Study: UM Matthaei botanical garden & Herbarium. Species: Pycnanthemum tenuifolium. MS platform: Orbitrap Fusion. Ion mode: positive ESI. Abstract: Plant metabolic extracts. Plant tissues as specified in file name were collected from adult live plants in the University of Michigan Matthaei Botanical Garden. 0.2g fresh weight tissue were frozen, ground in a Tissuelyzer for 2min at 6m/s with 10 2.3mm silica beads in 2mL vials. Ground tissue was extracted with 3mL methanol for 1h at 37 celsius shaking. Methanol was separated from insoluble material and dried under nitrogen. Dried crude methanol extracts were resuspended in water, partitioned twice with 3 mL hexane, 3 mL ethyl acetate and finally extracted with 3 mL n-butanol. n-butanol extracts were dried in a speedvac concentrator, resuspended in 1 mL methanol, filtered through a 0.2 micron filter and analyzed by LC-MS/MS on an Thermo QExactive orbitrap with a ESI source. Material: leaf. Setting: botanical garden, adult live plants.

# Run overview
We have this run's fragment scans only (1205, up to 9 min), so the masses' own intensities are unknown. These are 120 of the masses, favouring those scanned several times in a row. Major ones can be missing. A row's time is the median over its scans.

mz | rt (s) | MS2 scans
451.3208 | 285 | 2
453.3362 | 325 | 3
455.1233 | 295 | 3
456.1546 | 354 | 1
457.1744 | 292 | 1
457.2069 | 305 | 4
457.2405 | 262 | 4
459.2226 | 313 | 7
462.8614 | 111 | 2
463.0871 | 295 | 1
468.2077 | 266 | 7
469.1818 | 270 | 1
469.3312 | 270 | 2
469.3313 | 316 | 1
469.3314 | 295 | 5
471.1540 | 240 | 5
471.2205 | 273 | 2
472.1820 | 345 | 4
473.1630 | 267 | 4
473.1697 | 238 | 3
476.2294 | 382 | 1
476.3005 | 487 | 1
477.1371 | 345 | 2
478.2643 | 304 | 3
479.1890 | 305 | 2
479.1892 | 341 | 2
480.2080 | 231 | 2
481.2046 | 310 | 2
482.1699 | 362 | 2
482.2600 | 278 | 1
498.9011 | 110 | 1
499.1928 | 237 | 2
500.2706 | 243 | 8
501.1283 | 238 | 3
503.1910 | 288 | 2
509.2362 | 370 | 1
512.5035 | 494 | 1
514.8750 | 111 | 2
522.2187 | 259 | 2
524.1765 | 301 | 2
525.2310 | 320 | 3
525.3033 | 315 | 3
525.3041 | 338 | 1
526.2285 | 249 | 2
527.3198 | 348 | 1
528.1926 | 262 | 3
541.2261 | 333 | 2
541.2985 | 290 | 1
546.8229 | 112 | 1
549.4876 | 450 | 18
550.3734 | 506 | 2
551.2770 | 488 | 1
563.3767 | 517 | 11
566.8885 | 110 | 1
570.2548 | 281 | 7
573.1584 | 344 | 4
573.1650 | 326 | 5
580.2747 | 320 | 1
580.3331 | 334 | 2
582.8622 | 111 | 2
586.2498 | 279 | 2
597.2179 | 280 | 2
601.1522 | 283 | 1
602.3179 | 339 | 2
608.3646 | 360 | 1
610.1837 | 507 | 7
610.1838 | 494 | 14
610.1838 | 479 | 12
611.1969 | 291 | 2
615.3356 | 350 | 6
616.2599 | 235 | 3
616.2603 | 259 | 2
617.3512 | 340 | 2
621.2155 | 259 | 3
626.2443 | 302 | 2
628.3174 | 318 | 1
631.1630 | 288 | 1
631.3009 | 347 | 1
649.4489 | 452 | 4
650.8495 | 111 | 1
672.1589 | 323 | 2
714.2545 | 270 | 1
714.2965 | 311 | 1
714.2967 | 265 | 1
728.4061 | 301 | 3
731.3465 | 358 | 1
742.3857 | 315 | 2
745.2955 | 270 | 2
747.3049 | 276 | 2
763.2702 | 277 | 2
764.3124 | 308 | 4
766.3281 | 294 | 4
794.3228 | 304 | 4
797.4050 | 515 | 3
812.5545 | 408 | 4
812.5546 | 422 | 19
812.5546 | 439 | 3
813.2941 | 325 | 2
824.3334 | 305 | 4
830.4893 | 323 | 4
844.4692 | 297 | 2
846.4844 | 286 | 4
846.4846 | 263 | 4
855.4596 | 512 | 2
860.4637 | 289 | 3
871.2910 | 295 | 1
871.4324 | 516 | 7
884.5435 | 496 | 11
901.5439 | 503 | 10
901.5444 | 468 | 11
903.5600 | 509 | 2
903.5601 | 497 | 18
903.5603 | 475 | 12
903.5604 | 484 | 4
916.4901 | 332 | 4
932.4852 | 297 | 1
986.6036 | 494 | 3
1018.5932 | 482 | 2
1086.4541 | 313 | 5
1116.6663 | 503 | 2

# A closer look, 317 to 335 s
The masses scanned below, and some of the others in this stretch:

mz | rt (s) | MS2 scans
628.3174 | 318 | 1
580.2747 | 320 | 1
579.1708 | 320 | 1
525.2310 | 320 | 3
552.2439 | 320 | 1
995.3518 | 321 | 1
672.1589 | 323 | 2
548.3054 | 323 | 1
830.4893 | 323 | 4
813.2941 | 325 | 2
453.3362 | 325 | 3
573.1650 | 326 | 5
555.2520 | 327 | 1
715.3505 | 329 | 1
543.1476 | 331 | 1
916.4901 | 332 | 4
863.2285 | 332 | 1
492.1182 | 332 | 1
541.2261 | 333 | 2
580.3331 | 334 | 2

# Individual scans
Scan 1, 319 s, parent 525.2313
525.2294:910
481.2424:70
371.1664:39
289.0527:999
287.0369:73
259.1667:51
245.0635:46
Ion C24H38NaO11+, likely [M+Na]+ of C24H38O11; structure open. (p = 0.94).
Annotated peaks:
- 525.2294 = precursor
- 481.2424 = C23H38NaO9+
- 289.0527 = C9H14NaO9+
- 287.0369 = C9H12NaO9+
- 259.1667 = C15H24NaO2+
- 245.0635 = C8H14NaO7+

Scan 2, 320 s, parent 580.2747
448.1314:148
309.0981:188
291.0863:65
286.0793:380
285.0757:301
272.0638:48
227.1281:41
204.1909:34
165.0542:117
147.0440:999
Tentative composition C27H43NNaO11+. Another ion of the same compound would help confirm this. (p = 0.51).
Annotated peaks:
- 309.0981 = C15H17O7+
- 291.0863 = C15H15O6+
- 285.0757 = C16H13O5+
- 227.1281 = C12H19O4+
- 165.0542 = C9H9O3+
- 147.0440 = C9H7O2+

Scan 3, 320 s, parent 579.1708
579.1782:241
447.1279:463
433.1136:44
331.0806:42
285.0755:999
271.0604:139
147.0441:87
Ion C27H31O14+, likely [M+H]+ of C27H30O14; structure open. (p = 0.94).
Annotated peaks:
- 579.1782 = precursor
- 447.1279 = C22H23O10+
- 433.1136 = C21H21O10+
- 331.0806 = C17H15O7+
- 285.0755 = C16H13O5+
- 271.0604 = C15H11O5+
- 147.0441 = C9H7O2+

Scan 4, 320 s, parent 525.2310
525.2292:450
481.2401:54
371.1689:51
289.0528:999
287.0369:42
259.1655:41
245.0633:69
Ion C24H38NaO11+, likely [M+Na]+ of C24H38O11; structure open. (p = 0.93).
Annotated peaks:
- 525.2292 = precursor
- 481.2401 = C23H38NaO9+
- 289.0528 = C9H14NaO9+
- 287.0369 = C9H12NaO9+
- 245.0633 = C8H14NaO7+

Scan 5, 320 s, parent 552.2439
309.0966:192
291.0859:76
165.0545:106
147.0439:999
Ion C27H38NO11+, likely [M+NH4]+ of C27H34O11; structure open. (p = 1.00).
Annotated peaks:
- 309.0966 = C15H17O7+
- 291.0859 = C15H15O6+
- 165.0545 = C9H9O3+
- 147.0439 = C9H7O2+
Candidates for C27H34O11 [M+NH4]+, with the chance of each:
- 0.15 O=C(O)CC1CCC(=O)C1CC=CCCOC1OC(COC(=O)C=Cc2ccc(O)cc2)C(O)C(O)C1O (in silico)
- 0.85 other

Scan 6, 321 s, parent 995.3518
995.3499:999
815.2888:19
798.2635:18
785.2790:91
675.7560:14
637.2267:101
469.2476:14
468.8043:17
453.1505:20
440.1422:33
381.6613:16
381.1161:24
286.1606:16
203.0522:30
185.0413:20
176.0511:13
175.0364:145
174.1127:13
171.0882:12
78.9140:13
Ion C48H60NaO21+, likely [M+Na]+ of C48H60O21; structure open. (p = 0.88).
Annotated peaks:
- 995.3499 = precursor
- 815.2888 = C42H48NaO15+
- 785.2790 = C41H46NaO14+
- 440.1422 = C31H20O3+•
- 381.1161 = C16H22NaO9+
- 203.0522 = C6H12NaO6+
- 185.0413 = C6H10NaO5+
- 175.0364 = C8H8NaO3+

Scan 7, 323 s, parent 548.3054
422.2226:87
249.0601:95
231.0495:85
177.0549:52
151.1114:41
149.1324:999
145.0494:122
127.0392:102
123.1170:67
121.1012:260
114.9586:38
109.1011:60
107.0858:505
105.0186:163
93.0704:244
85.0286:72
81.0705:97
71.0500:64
Ion C26H46NO11+, likely [M+NH4]+ of C26H42O11; structure open. (p = 0.98).
Annotated peaks:
- 249.0601 = C9H13O8+
- 231.0495 = C9H11O7+
- 177.0549 = C10H9O3+
- 151.1114 = C10H15O+
- 149.1324 = C11H17+
- 145.0494 = C6H9O4+
- 127.0392 = C6H7O3+
- 123.1170 = C9H15+
- 121.1012 = C9H13+
- 109.1011 = C8H13+
- 107.0858 = C8H11+
- 105.0186 = C3H5O4+
- 93.0704 = C7H9+
- 85.0286 = C4H5O2+
- 81.0705 = C6H9+
- 71.0500 = C4H7O+

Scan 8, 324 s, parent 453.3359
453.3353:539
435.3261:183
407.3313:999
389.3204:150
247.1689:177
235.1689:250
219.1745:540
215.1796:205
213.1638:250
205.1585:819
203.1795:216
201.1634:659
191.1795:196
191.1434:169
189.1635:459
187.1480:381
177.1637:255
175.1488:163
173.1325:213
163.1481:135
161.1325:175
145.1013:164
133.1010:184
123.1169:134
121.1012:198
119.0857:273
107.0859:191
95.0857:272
The ion is C30H45O3+. (p = 1.00). Class: Prenol lipids.
Annotated peaks:
- 453.3353 = precursor
- 435.3261 = C30H43O2+
- 407.3313 = C29H43O+
- 389.3204 = C29H41+
- 247.1689 = C16H23O2+
- 235.1689 = C15H23O2+
- 219.1745 = C15H23O+
- 215.1796 = C16H23+
- 213.1638 = C16H21+
- 205.1585 = C14H21O+
- 203.1795 = C15H23+
- 201.1634 = C15H21+
- 191.1795 = C14H23+
- 191.1434 = C13H19O+
- 189.1635 = C14H21+
- 187.1480 = C14H19+
- 177.1637 = C13H21+
- 175.1488 = C13H19+
- 173.1325 = C13H17+
- 163.1481 = C12H19+
- 161.1325 = C12H17+
- 145.1013 = C11H13+
- 133.1010 = C10H13+
- 123.1169 = C9H15+
- 121.1012 = C9H13+
- 119.0857 = C9H11+
- 107.0859 = C8H11+
- 95.0857 = C7H11+

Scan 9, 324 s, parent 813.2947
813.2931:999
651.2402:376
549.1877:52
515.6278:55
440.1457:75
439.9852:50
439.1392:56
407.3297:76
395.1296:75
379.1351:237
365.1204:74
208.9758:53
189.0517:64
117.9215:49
Ion C39H50NaO17+, likely [M+Na]+ of C39H50O17; structure open. (p = 0.96). Class: Lignan glycosides.
Annotated peaks:
- 813.2931 = precursor
- 651.2402 = C33H40NaO12+
- 439.1392 = C24H23O8+
- 365.1204 = C16H22NaO8+
- 189.0517 = C9H10NaO3+
Candidates for C39H50O17 [M+Na]+, with the chance of each:
- 0.09 COc1cc(C2OCC3C(c4cc(OC)c(OC(CO)Cc5cc(OC)c(OC6OC(CO)C(O)C(O)C6O)c(OC)c5)c(OC)c4)OCC23)cc(OC)c1O (in silico)
- 0.06 COc1cc(C2OCC3C(c4cc(OC)c(OC(CO)Cc5ccc(OC)c(OC6OC(CO)C(O)C(O)C6O)c5OC)c(OC)c4)OCC23)cc(OC)c1O (in silico)
- 0.04 COc1cc(C2OCC3C(c4cc(OC)c(OC(C)C(O)c5cc(OC)c(OC6OC(CO)C(O)C(O)C6O)c(OC)c5)c(OC)c4)OCC23)cc(OC)c1O (in silico)
- 0.81 other

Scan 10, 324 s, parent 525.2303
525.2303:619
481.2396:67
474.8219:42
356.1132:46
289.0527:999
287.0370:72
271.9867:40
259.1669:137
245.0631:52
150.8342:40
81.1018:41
Ion C24H38NaO11+, likely [M+Na]+ of C24H38O11; structure open. (p = 0.93).
Annotated peaks:
- 525.2303 = precursor
- 481.2396 = C23H38NaO9+
- 289.0527 = C9H14NaO9+
- 287.0370 = C9H12NaO9+
- 259.1669 = C15H24NaO2+
- 245.0631 = C8H14NaO7+

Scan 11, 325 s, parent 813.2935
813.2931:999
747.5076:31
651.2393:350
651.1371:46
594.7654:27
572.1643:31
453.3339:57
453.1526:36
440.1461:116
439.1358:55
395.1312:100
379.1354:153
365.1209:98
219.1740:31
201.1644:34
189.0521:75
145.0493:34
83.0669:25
Ion C39H50NaO17+, likely [M+Na]+ of C39H50O17; structure open. (p = 0.95). Class: Lignan glycosides.
Annotated peaks:
- 813.2931 = precursor
- 651.2393 = C33H40NaO12+
- 439.1358 = C22H24NaO8+
- 395.1312 = C17H24NaO9+
- 379.1354 = C17H24NaO8+
- 365.1209 = C16H22NaO8+
- 219.1740 = C15H23O+
- 201.1644 = C15H21+
- 189.0521 = C9H10NaO3+
- 145.0493 = C6H9O4+
Candidates for C39H50O17 [M+Na]+, with the chance of each:
- 0.09 COc1cc(C2OCC3C(c4cc(OC)c(OC(CO)Cc5cc(OC)c(OC6OC(CO)C(O)C(O)C6O)c(OC)c5)c(OC)c4)OCC23)cc(OC)c1O (in silico)
- 0.06 COc1cc(C2OCC3C(c4cc(OC)c(OC(CO)Cc5ccc(OC)c(OC6OC(CO)C(O)C(O)C6O)c5OC)c(OC)c4)OCC23)cc(OC)c1O (in silico)
- 0.04 COc1cc(C2OCC3C(c4cc(OC)c(OC(C)C(O)c5cc(OC)c(OC6OC(CO)C(O)C(O)C6O)c(OC)c5)c(OC)c4)OCC23)cc(OC)c1O (in silico)
- 0.81 other

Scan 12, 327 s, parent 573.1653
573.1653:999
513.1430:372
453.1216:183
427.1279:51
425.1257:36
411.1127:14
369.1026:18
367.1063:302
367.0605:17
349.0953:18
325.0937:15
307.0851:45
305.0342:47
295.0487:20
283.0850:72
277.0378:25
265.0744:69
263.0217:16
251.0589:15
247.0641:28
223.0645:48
Precursor loses C2H4O2 to 513.1430. Formula candidates: C25H33O13S+, score 0.09.

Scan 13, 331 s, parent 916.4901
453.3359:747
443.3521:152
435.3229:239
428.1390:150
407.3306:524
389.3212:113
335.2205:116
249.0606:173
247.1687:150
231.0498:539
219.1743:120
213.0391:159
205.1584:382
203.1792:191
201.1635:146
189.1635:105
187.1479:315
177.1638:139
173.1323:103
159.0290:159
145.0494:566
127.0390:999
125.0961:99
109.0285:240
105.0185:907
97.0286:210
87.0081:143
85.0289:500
Ion C45H74NO18+, likely [M+NH4]+ of C45H70O18; structure open. (p = 0.99).
Annotated peaks:
- 453.3359 = C30H45O3+
- 443.3521 = C29H47O3+
- 428.1390 = C15H26NO13+
- 407.3306 = C29H43O+
- 389.3212 = C29H41+
- 335.2205 = C20H31O4+
- 249.0606 = C9H13O8+
- 247.1687 = C16H23O2+
- 231.0498 = C9H11O7+
- 219.1743 = C15H23O+
- 213.0391 = C9H9O6+
- 205.1584 = C14H21O+
- 203.1792 = C15H23+
- 201.1635 = C15H21+
- 189.1635 = C14H21+
- 187.1479 = C14H19+
- 177.1638 = C13H21+
- 173.1323 = C13H17+
- 159.0290 = C6H7O5+
- 145.0494 = C6H9O4+
- 127.0390 = C6H7O3+
- 125.0961 = C8H13O+
- 109.0285 = C6H5O2+
- 105.0185 = C3H5O4+
- 97.0286 = C5H5O2+
- 87.0081 = C3H3O3+
- 85.0289 = C4H5O2+

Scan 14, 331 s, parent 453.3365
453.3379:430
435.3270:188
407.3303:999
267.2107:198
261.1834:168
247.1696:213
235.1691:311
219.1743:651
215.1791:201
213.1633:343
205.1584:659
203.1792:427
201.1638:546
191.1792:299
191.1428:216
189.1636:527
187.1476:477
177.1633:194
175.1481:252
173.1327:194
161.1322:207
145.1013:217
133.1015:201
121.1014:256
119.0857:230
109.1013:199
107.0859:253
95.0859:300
The ion is C30H45O3+. (p = 1.00). Class: Prenol lipids.
Annotated peaks:
- 453.3379 = precursor
- 435.3270 = C30H43O2+
- 407.3303 = C29H43O+
- 267.2107 = C20H27+
- 247.1696 = C16H23O2+
- 235.1691 = C15H23O2+
- 219.1743 = C15H23O+
- 215.1791 = C16H23+
- 213.1633 = C16H21+
- 205.1584 = C14H21O+
- 203.1792 = C15H23+
- 201.1638 = C15H21+
- 191.1792 = C14H23+
- 191.1428 = C13H19O+
- 189.1636 = C14H21+
- 187.1476 = C14H19+
- 177.1633 = C13H21+
- 175.1481 = C13H19+
- 173.1327 = C13H17+
- 161.1322 = C12H17+
- 145.1013 = C11H13+
- 133.1015 = C10H13+
- 121.1014 = C9H13+
- 119.0857 = C9H11+
- 109.1013 = C8H13+
- 107.0859 = C8H11+
- 95.0859 = C7H11+

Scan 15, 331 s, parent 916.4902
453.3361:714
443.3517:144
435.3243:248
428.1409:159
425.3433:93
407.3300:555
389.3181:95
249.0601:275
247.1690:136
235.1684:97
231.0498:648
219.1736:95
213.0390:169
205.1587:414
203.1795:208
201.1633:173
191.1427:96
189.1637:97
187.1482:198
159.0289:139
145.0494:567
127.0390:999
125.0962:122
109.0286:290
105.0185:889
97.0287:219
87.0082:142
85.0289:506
Ion C45H74NO18+, likely [M+NH4]+ of C45H70O18; structure open. (p = 0.99).
Annotated peaks:
- 453.3361 = C30H45O3+
- 443.3517 = C29H47O3+
- 435.3243 = C30H43O2+
- 428.1409 = C15H26NO13+
- 425.3433 = C29H45O2+
- 407.3300 = C29H43O+
- 249.0601 = C9H13O8+
- 247.1690 = C16H23O2+
- 235.1684 = C15H23O2+
- 231.0498 = C9H11O7+
- 219.1736 = C15H23O+
- 213.0390 = C9H9O6+
- 205.1587 = C14H21O+
- 203.1795 = C15H23+
- 201.1633 = C15H21+
- 191.1427 = C13H19O+
- 189.1637 = C14H21+
- 187.1482 = C14H19+
- 159.0289 = C6H7O5+
- 145.0494 = C6H9O4+
- 127.0390 = C6H7O3+
- 125.0962 = C8H13O+
- 109.0286 = C6H5O2+
- 105.0185 = C3H5O4+
- 97.0287 = C5H5O2+
- 87.0082 = C3H3O3+
- 85.0289 = C4H5O2+

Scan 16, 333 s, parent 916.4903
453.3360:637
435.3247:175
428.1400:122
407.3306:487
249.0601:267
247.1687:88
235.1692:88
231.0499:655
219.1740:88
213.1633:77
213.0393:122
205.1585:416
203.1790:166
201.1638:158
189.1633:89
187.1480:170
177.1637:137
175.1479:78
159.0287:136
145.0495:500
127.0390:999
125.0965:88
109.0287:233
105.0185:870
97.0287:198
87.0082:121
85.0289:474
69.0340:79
Ion C45H74NO18+, likely [M+NH4]+ of C45H70O18; structure open. (p = 0.99).
Annotated peaks:
- 453.3360 = C30H45O3+
- 435.3247 = C30H43O2+
- 428.1400 = C15H26NO13+
- 407.3306 = C29H43O+
- 249.0601 = C9H13O8+
- 247.1687 = C16H23O2+
- 235.1692 = C15H23O2+
- 231.0499 = C9H11O7+
- 219.1740 = C15H23O+
- 213.1633 = C16H21+
- 213.0393 = C9H9O6+
- 205.1585 = C14H21O+
- 203.1790 = C15H23+
- 201.1638 = C15H21+
- 189.1633 = C14H21+
- 187.1480 = C14H19+
- 177.1637 = C13H21+
- 175.1479 = C13H19+
- 159.0287 = C6H7O5+
- 145.0495 = C6H9O4+
- 127.0390 = C6H7O3+
- 125.0965 = C8H13O+
- 109.0287 = C6H5O2+
- 105.0185 = C3H5O4+
- 97.0287 = C5H5O2+
- 87.0082 = C3H3O3+
- 85.0289 = C4H5O2+
- 69.0340 = C4H5O+

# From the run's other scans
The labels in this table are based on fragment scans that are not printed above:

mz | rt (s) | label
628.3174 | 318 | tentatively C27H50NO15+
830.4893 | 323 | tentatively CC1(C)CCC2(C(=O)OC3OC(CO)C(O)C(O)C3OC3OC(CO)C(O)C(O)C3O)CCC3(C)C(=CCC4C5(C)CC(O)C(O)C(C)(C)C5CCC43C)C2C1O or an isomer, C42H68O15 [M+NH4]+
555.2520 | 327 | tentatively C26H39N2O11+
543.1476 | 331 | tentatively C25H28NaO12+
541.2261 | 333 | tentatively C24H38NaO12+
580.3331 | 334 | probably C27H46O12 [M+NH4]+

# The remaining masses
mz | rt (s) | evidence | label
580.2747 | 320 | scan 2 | tentatively C27H43NNaO11+
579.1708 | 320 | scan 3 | probably C27H30O14 [M+H]+
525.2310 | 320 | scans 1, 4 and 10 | probably C24H38O11 [M+Na]+
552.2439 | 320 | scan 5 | probably C27H34O11 [M+NH4]+
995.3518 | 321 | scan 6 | probably C48H60O21 [M+Na]+
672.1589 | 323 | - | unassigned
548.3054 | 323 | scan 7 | probably C26H42O11 [M+NH4]+
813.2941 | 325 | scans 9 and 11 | probably C39H50O17 [M+Na]+
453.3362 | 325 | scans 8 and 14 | C30H45O3+
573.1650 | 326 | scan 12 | unassigned
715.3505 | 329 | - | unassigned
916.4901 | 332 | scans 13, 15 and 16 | probably C45H70O18 [M+NH4]+
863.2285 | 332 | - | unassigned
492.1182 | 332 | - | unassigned